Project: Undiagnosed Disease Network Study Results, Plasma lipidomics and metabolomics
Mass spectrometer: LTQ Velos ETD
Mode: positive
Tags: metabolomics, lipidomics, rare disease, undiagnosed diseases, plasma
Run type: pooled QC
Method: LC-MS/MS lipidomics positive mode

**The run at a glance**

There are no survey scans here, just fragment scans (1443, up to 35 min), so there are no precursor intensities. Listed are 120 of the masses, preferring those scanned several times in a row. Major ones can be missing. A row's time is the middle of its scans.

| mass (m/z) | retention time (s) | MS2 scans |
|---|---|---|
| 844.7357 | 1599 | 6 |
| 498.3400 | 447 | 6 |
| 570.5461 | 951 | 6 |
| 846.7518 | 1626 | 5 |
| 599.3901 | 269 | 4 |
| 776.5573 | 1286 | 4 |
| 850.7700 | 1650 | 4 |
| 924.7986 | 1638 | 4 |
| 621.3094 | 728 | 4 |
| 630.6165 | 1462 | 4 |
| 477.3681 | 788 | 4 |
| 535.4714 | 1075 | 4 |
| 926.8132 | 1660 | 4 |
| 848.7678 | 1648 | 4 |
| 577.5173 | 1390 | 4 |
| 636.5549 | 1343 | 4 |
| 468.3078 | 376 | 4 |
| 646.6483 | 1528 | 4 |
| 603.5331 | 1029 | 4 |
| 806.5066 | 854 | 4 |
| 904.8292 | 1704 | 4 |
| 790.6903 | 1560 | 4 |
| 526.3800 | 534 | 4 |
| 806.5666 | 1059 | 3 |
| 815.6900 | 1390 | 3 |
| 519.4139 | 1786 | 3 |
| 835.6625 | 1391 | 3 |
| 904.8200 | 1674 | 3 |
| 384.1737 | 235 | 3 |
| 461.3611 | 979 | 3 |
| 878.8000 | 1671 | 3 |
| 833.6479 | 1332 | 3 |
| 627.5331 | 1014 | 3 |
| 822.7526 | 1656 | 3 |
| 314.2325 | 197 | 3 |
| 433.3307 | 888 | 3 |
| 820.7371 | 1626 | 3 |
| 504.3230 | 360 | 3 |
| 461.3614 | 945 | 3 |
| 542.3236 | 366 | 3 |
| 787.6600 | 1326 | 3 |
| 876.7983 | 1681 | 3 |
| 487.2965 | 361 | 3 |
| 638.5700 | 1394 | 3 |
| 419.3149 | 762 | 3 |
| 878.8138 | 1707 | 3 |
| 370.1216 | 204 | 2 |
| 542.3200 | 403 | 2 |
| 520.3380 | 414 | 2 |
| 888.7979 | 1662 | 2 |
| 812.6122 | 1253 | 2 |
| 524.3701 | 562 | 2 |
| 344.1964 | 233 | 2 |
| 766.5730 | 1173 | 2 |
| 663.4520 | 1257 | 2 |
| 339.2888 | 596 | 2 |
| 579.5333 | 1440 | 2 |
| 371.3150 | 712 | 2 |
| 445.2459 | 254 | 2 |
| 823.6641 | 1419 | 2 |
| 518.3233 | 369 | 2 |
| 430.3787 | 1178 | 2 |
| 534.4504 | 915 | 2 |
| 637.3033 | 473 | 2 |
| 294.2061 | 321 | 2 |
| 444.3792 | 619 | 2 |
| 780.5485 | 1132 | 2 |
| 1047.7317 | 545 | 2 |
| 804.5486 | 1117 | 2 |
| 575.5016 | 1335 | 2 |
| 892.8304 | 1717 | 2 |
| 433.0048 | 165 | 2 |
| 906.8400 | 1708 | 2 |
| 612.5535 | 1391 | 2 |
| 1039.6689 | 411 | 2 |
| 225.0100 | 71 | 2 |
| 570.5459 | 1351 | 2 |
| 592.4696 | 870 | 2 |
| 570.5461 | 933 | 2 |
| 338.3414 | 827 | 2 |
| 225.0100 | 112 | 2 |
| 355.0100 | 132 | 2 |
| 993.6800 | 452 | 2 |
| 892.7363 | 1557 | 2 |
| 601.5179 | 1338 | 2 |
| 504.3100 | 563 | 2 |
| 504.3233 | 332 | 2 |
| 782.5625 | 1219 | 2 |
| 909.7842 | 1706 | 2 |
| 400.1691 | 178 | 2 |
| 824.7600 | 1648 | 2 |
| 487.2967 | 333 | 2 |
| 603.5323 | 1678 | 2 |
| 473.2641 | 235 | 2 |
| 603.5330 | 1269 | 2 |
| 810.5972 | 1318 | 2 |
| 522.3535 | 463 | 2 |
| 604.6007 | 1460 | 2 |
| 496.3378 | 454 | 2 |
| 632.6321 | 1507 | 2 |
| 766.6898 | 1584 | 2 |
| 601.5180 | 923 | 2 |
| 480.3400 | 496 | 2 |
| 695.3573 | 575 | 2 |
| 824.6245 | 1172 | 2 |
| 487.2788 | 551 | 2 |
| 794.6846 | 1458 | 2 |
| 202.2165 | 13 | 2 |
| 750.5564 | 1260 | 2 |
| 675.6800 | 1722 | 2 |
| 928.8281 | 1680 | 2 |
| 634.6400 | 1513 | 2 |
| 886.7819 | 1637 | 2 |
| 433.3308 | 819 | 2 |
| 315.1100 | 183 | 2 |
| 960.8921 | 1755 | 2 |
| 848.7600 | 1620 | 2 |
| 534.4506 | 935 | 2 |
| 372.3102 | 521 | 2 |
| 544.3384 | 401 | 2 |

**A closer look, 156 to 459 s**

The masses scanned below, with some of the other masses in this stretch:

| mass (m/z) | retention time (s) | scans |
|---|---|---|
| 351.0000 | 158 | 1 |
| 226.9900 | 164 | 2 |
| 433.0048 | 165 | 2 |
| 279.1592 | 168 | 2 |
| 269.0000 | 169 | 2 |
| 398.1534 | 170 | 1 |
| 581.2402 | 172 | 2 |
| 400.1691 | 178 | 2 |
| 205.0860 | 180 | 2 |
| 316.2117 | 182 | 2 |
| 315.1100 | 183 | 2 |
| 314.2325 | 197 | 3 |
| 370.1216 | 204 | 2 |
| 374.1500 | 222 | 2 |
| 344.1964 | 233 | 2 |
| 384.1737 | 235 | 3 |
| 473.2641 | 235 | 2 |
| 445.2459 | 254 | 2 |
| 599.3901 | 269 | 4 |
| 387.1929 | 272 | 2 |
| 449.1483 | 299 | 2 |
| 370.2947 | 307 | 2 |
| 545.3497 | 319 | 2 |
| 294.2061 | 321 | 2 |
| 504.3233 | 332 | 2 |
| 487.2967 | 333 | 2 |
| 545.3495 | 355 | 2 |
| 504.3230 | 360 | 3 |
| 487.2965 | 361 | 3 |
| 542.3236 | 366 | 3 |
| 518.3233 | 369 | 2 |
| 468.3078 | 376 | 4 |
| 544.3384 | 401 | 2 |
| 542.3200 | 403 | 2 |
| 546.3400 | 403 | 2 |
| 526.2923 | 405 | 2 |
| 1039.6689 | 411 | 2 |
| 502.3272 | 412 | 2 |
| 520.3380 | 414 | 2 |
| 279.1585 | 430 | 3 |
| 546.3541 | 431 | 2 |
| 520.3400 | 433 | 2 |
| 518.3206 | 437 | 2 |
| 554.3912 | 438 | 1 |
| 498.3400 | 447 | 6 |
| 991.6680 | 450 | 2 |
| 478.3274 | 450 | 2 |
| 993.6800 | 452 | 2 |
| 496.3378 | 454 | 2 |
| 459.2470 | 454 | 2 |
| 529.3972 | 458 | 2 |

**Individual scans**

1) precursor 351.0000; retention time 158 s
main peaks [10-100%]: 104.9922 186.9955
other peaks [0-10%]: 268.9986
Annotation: Reads as salt cluster ion (C8H12O8Na5+). (p = 0.97)

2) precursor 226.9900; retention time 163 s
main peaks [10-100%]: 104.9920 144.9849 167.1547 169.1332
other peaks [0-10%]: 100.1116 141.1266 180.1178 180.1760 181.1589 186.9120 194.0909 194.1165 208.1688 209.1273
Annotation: Reads as inorganic or metal-containing ion. This scan alone may not settle the call. (p = 0.78)

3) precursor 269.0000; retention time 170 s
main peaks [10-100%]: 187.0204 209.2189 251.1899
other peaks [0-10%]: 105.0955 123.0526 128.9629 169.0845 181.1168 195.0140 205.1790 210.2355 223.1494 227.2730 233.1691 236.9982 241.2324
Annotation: Ion formula probably C10H7Cl2N4O+. This scan alone may not settle the call. Much of the strong signal is not assigned to this ion.

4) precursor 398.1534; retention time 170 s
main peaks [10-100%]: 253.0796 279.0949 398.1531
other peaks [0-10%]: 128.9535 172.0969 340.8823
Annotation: Likely O=C(O)COCCN1CCN(C2=Nc3ccccc3Sc3ccccc32)CC1 (C21H23N3O3S, [M+H]+). (p = 0.73).
Structure candidates for C21H23N3O3S [M+H]+, most likely first:
  O=C(O)COCCN1CCN(C2=Nc3ccccc3Sc3ccccc32)CC1 0.73
  other 0.27
Peaks:
  172.0969: C8H14NO3+
  253.0796: C15H13N2S+
  279.0949: C17H15N2S+
  398.1531: C21H24N3O3S+ precursor

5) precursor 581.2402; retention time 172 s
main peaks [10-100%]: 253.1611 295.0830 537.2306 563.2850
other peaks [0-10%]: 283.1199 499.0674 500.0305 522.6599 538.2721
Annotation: Ion formula probably C33H33N4O6+. This scan alone may not settle the call. (p = 0.73).
Peaks:
  283.1199: C15H15N4O2+
  295.0830: C15H11N4O3+

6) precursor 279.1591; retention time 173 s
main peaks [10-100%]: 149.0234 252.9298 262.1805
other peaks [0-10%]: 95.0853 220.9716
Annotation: C16H23O4+; most likely C16H22O4 as [M+H]+. No structure assigned. (p = 0.81). Class: Benzene and substituted derivatives. This scan alone may not settle the call.
Structure candidates for C16H22O4 [M+H]+, most likely first:
  Diisobutyl phthalate, CC(C)COC(=O)c1ccccc1C(=O)OCC(C)C 0.15
  Octyl hydrogen phthalate, CCCCCCCCOC(=O)c1ccccc1C(=O)O 0.06
  Dibutyl phthalate, CCCCOC(=O)c1ccccc1C(=O)OCCCC 0.05
  other 0.74
Peaks:
  149.0234: C8H5O3+

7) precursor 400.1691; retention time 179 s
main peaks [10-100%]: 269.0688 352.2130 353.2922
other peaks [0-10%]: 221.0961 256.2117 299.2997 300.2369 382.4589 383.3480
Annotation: Composition C21H26N3O3S+; not identified further. This scan alone may not settle the call. Much of the strong signal is not assigned to this ion.

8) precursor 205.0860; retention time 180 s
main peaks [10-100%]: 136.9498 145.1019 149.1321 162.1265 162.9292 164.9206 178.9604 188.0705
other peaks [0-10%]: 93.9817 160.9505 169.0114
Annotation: Reads as inorganic or metal-containing ion. (p = 0.80)

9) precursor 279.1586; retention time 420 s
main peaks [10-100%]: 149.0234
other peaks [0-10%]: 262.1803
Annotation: [M+H]+ of C16H22O4; a weak lead is Dibutyl phthalate, CCCCOC(=O)c1ccccc1C(=O)OCCCC or something close to it. (p = 0.52). Class: Benzene and substituted derivatives.
Peaks:
  149.0234: C8H5O3+

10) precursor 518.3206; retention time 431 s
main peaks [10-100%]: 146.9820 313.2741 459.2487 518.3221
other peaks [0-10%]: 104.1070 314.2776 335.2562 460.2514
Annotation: A weak lead: LPC 16:0, C24H50NO7P, [M+Na]+. (p = 0.64).
Peaks:
  146.9820: C2H5NaO4P+
  313.2741: C19H37O3+
  459.2487: C21H41NaO7P+ (C3H9N lost)
  518.3221: C24H50NNaO7P+ precursor

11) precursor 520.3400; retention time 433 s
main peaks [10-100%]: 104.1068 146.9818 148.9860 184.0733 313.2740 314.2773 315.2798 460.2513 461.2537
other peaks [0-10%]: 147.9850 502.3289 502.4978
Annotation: Composition C26H51NO7P+; not identified further.

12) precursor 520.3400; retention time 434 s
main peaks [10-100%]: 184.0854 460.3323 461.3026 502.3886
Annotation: Ion formula probably C26H51NO7P+. This scan alone may not settle the call. Much of the strong signal is not assigned to this ion.

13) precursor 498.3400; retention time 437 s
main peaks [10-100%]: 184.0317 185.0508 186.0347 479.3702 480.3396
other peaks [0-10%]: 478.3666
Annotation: Ion formula probably C27H48NO7+. This scan alone may not settle the call. Much of the strong signal is not assigned to this ion.

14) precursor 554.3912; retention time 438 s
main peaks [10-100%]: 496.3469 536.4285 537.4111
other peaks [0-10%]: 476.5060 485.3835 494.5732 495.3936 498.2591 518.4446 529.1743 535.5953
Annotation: Ion formula probably C26H57N3O7P+. This scan alone may not settle the call.

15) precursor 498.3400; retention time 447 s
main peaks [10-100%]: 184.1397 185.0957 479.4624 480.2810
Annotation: Ion formula probably C27H48NO7+. This scan alone may not settle the call. Much of the strong signal is not assigned to this ion.

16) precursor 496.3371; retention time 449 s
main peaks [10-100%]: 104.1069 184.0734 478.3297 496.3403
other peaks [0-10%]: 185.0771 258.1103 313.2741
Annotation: Fragments are those of a lysophosphatidylcholine. Mass fits LPC 16:0, C24H50NO7P, as [M+H]+. The spectrum gives chain length, not branching or attachment site.
Peaks:
  104.1069: C5H14NO+
  184.0734: C5H15NO4P+
  313.2741: C19H37O3+
  478.3297: C24H49NO6P+ (H2O lost)
  496.3403: C24H51NO7P+ precursor

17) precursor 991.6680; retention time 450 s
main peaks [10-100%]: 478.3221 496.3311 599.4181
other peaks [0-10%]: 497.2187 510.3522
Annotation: Elutes with scan 16, and together they fit one molecule, C24H50NO7P, as [M+H]+ there and [2M+H]+ here. So this ion is probably C48H101N2O14P2+.
Peaks:
  496.3311: C24H52NO5P2+
  599.4181: C30H65O7P2+

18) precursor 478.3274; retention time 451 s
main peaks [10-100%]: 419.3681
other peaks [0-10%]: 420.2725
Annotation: Ion formula probably C24H49NO6P+.

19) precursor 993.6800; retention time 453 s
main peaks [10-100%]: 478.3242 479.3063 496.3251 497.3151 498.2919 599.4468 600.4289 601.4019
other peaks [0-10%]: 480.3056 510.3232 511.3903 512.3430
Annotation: Ion formula probably C48H101N2O14P2+. What was isolated is the M+2 isotope of that ion. (p = 0.56)

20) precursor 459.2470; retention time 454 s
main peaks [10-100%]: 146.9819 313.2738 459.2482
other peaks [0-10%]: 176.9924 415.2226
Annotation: [M+Na]+ of C21H41O7P; a weak lead is C=COP(=O)(O)OCC(O)COC(=O)CCCCCCCCCCCCCCC or something close to it. (p = 0.51). Class: Glycerophospholipids.
Structure candidates for C21H41O7P [M+Na]+, most likely first:
  C=COP(=O)(O)OCC(O)COC(=O)CCCCCCCCCCCCCCC 0.25
  CCCCCCCCCCCCCCCC(=O)OCC(O)COP1(=O)OCCO1 (in silico) 0.10
  other 0.65
Peaks:
  146.9819: C2H5NaO4P+
  313.2738: C19H37O3+
  459.2482: C21H41NaO7P+ precursor

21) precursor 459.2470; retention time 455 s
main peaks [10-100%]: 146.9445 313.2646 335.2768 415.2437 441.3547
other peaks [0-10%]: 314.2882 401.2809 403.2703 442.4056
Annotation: C21H41NaO7P+; most likely C21H41O7P as [M+Na]+. No structure assigned. (p = 0.72). Class: Glycerophospholipids. This scan alone may not settle the call.
Structure candidates for C21H41O7P [M+Na]+, most likely first:
  C=COP(=O)(O)OCC(O)COC(=O)CCCCCCCCCCCCCCC 0.18
  CCCCCCCCCCCCCCCC(=O)OCC(O)COP1(=O)OCCO1 (in silico) 0.07
  other 0.75
Peaks:
  146.9445: CHNaO5P+

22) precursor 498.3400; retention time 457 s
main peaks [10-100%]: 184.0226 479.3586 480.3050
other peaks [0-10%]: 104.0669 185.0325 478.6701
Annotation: Ion formula probably C27H48NO7+. This scan alone may not settle the call. Much of the strong signal is not assigned to this ion.

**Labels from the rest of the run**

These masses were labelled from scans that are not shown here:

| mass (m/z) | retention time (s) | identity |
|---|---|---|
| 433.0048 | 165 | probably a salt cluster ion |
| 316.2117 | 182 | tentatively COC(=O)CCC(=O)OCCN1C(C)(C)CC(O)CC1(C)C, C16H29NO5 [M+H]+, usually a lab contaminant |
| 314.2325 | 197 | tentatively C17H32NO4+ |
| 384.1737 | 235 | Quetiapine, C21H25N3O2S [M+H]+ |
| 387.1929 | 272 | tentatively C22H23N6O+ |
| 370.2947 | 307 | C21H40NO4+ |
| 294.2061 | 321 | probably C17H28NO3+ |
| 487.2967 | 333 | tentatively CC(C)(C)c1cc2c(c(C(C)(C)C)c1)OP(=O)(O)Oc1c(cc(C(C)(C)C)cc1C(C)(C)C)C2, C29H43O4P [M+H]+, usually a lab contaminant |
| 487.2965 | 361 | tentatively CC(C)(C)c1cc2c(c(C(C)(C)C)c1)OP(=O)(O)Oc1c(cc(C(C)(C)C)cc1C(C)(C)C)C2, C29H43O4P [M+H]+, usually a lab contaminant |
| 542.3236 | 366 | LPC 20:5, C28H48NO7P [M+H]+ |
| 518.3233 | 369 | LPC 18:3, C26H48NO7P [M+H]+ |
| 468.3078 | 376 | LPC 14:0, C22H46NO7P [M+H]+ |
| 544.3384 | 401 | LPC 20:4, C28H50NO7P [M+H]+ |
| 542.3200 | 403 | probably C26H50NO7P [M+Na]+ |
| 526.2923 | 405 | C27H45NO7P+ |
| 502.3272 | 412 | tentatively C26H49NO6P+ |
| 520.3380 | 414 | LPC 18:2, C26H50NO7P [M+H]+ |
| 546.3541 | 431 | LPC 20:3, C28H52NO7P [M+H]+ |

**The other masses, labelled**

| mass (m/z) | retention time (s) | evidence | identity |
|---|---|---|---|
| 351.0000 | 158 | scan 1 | probably a salt cluster ion |
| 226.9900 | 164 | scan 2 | probably an inorganic or metal-containing ion |
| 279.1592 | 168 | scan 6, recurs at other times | probably C16H22O4 [M+H]+ (perhaps background, or a peak's tail) |
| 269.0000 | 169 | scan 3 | tentatively C10H7Cl2N4O+ (the spectrum may be mixed) |
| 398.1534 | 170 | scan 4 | likely O=C(O)COCCN1CCN(C2=Nc3ccccc3Sc3ccccc32)CC1, C21H23N3O3S [M+H]+ |
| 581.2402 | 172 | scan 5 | tentatively C33H33N4O6+ |
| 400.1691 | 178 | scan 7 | probably C21H26N3O3S+ (the spectrum may be mixed) |
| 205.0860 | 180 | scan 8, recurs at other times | probably an inorganic or metal-containing ion (perhaps background, or a peak's tail) |
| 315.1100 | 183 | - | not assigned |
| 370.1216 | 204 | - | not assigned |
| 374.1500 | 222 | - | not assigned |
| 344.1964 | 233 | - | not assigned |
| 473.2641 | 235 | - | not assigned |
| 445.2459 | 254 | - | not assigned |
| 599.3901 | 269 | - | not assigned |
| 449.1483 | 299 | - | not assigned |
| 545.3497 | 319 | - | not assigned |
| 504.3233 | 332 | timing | probably [M+NH4]+ of the molecule that gives 487.2967 (C29H43O4P), usually a lab contaminant |
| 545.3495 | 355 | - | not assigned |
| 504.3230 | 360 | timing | probably [M+NH4]+ of the molecule that gives 487.2965 (C29H43O4P), usually a lab contaminant |
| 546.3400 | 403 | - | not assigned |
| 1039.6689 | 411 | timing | probably [2M+H]+ of the molecule that gives 520.3380 (LPC 18:2) |
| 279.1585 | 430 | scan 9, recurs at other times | tentatively Dibutyl phthalate or an isomer, C16H22O4 [M+H]+, usually a lab contaminant (perhaps background, or a peak's tail) |
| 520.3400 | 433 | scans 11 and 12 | probably C26H51NO7P+ |
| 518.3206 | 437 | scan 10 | tentatively LPC 16:0, C24H50NO7P [M+Na]+ |
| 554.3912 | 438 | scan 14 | tentatively C26H57N3O7P+ |
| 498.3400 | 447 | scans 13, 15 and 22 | tentatively C27H48NO7+ (the spectrum may be mixed) |
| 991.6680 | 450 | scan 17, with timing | probably [2M+H]+ of the molecule that gives 496.3378 (LPC 16:0) |
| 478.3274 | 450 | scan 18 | tentatively C24H49NO6P+ |
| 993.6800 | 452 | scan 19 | perhaps an isotope peak of C48H101N2O14P2+ |
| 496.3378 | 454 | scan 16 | LPC 16:0, C24H50NO7P [M+H]+ |
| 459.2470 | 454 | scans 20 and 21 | tentatively C=COP(=O)(O)OCC(O)COC(=O)CCCCCCCCCCCCCCC or an isomer, C21H41O7P [M+Na]+ |
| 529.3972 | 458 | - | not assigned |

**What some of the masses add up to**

- At 333 s, 2 masses probably come from one molecule, tentatively CC(C)(C)c1cc2c(c(C(C)(C)C)c1)OP(=O)(O)Oc1c(cc(C(C)(C)C)cc1C(C)(C)C)C2 (C29H43O4P), usually a lab contaminant: 487.2967 [M+H]+ and 504.3233 [M+NH4]+.
- At 361 s, 2 masses probably come from one molecule, tentatively CC(C)(C)c1cc2c(c(C(C)(C)C)c1)OP(=O)(O)Oc1c(cc(C(C)(C)C)cc1C(C)(C)C)C2 (C29H43O4P), usually a lab contaminant: 487.2965 [M+H]+ and 504.3230 [M+NH4]+.
- At 414 s, 2 masses probably come from one molecule, LPC 18:2 (C26H50NO7P): 520.3380 [M+H]+ and 1039.6689 [2M+H]+.
- At 454 s, 2 masses probably come from one molecule, LPC 16:0 (C24H50NO7P): 496.3378 [M+H]+ and 991.6680 [2M+H]+.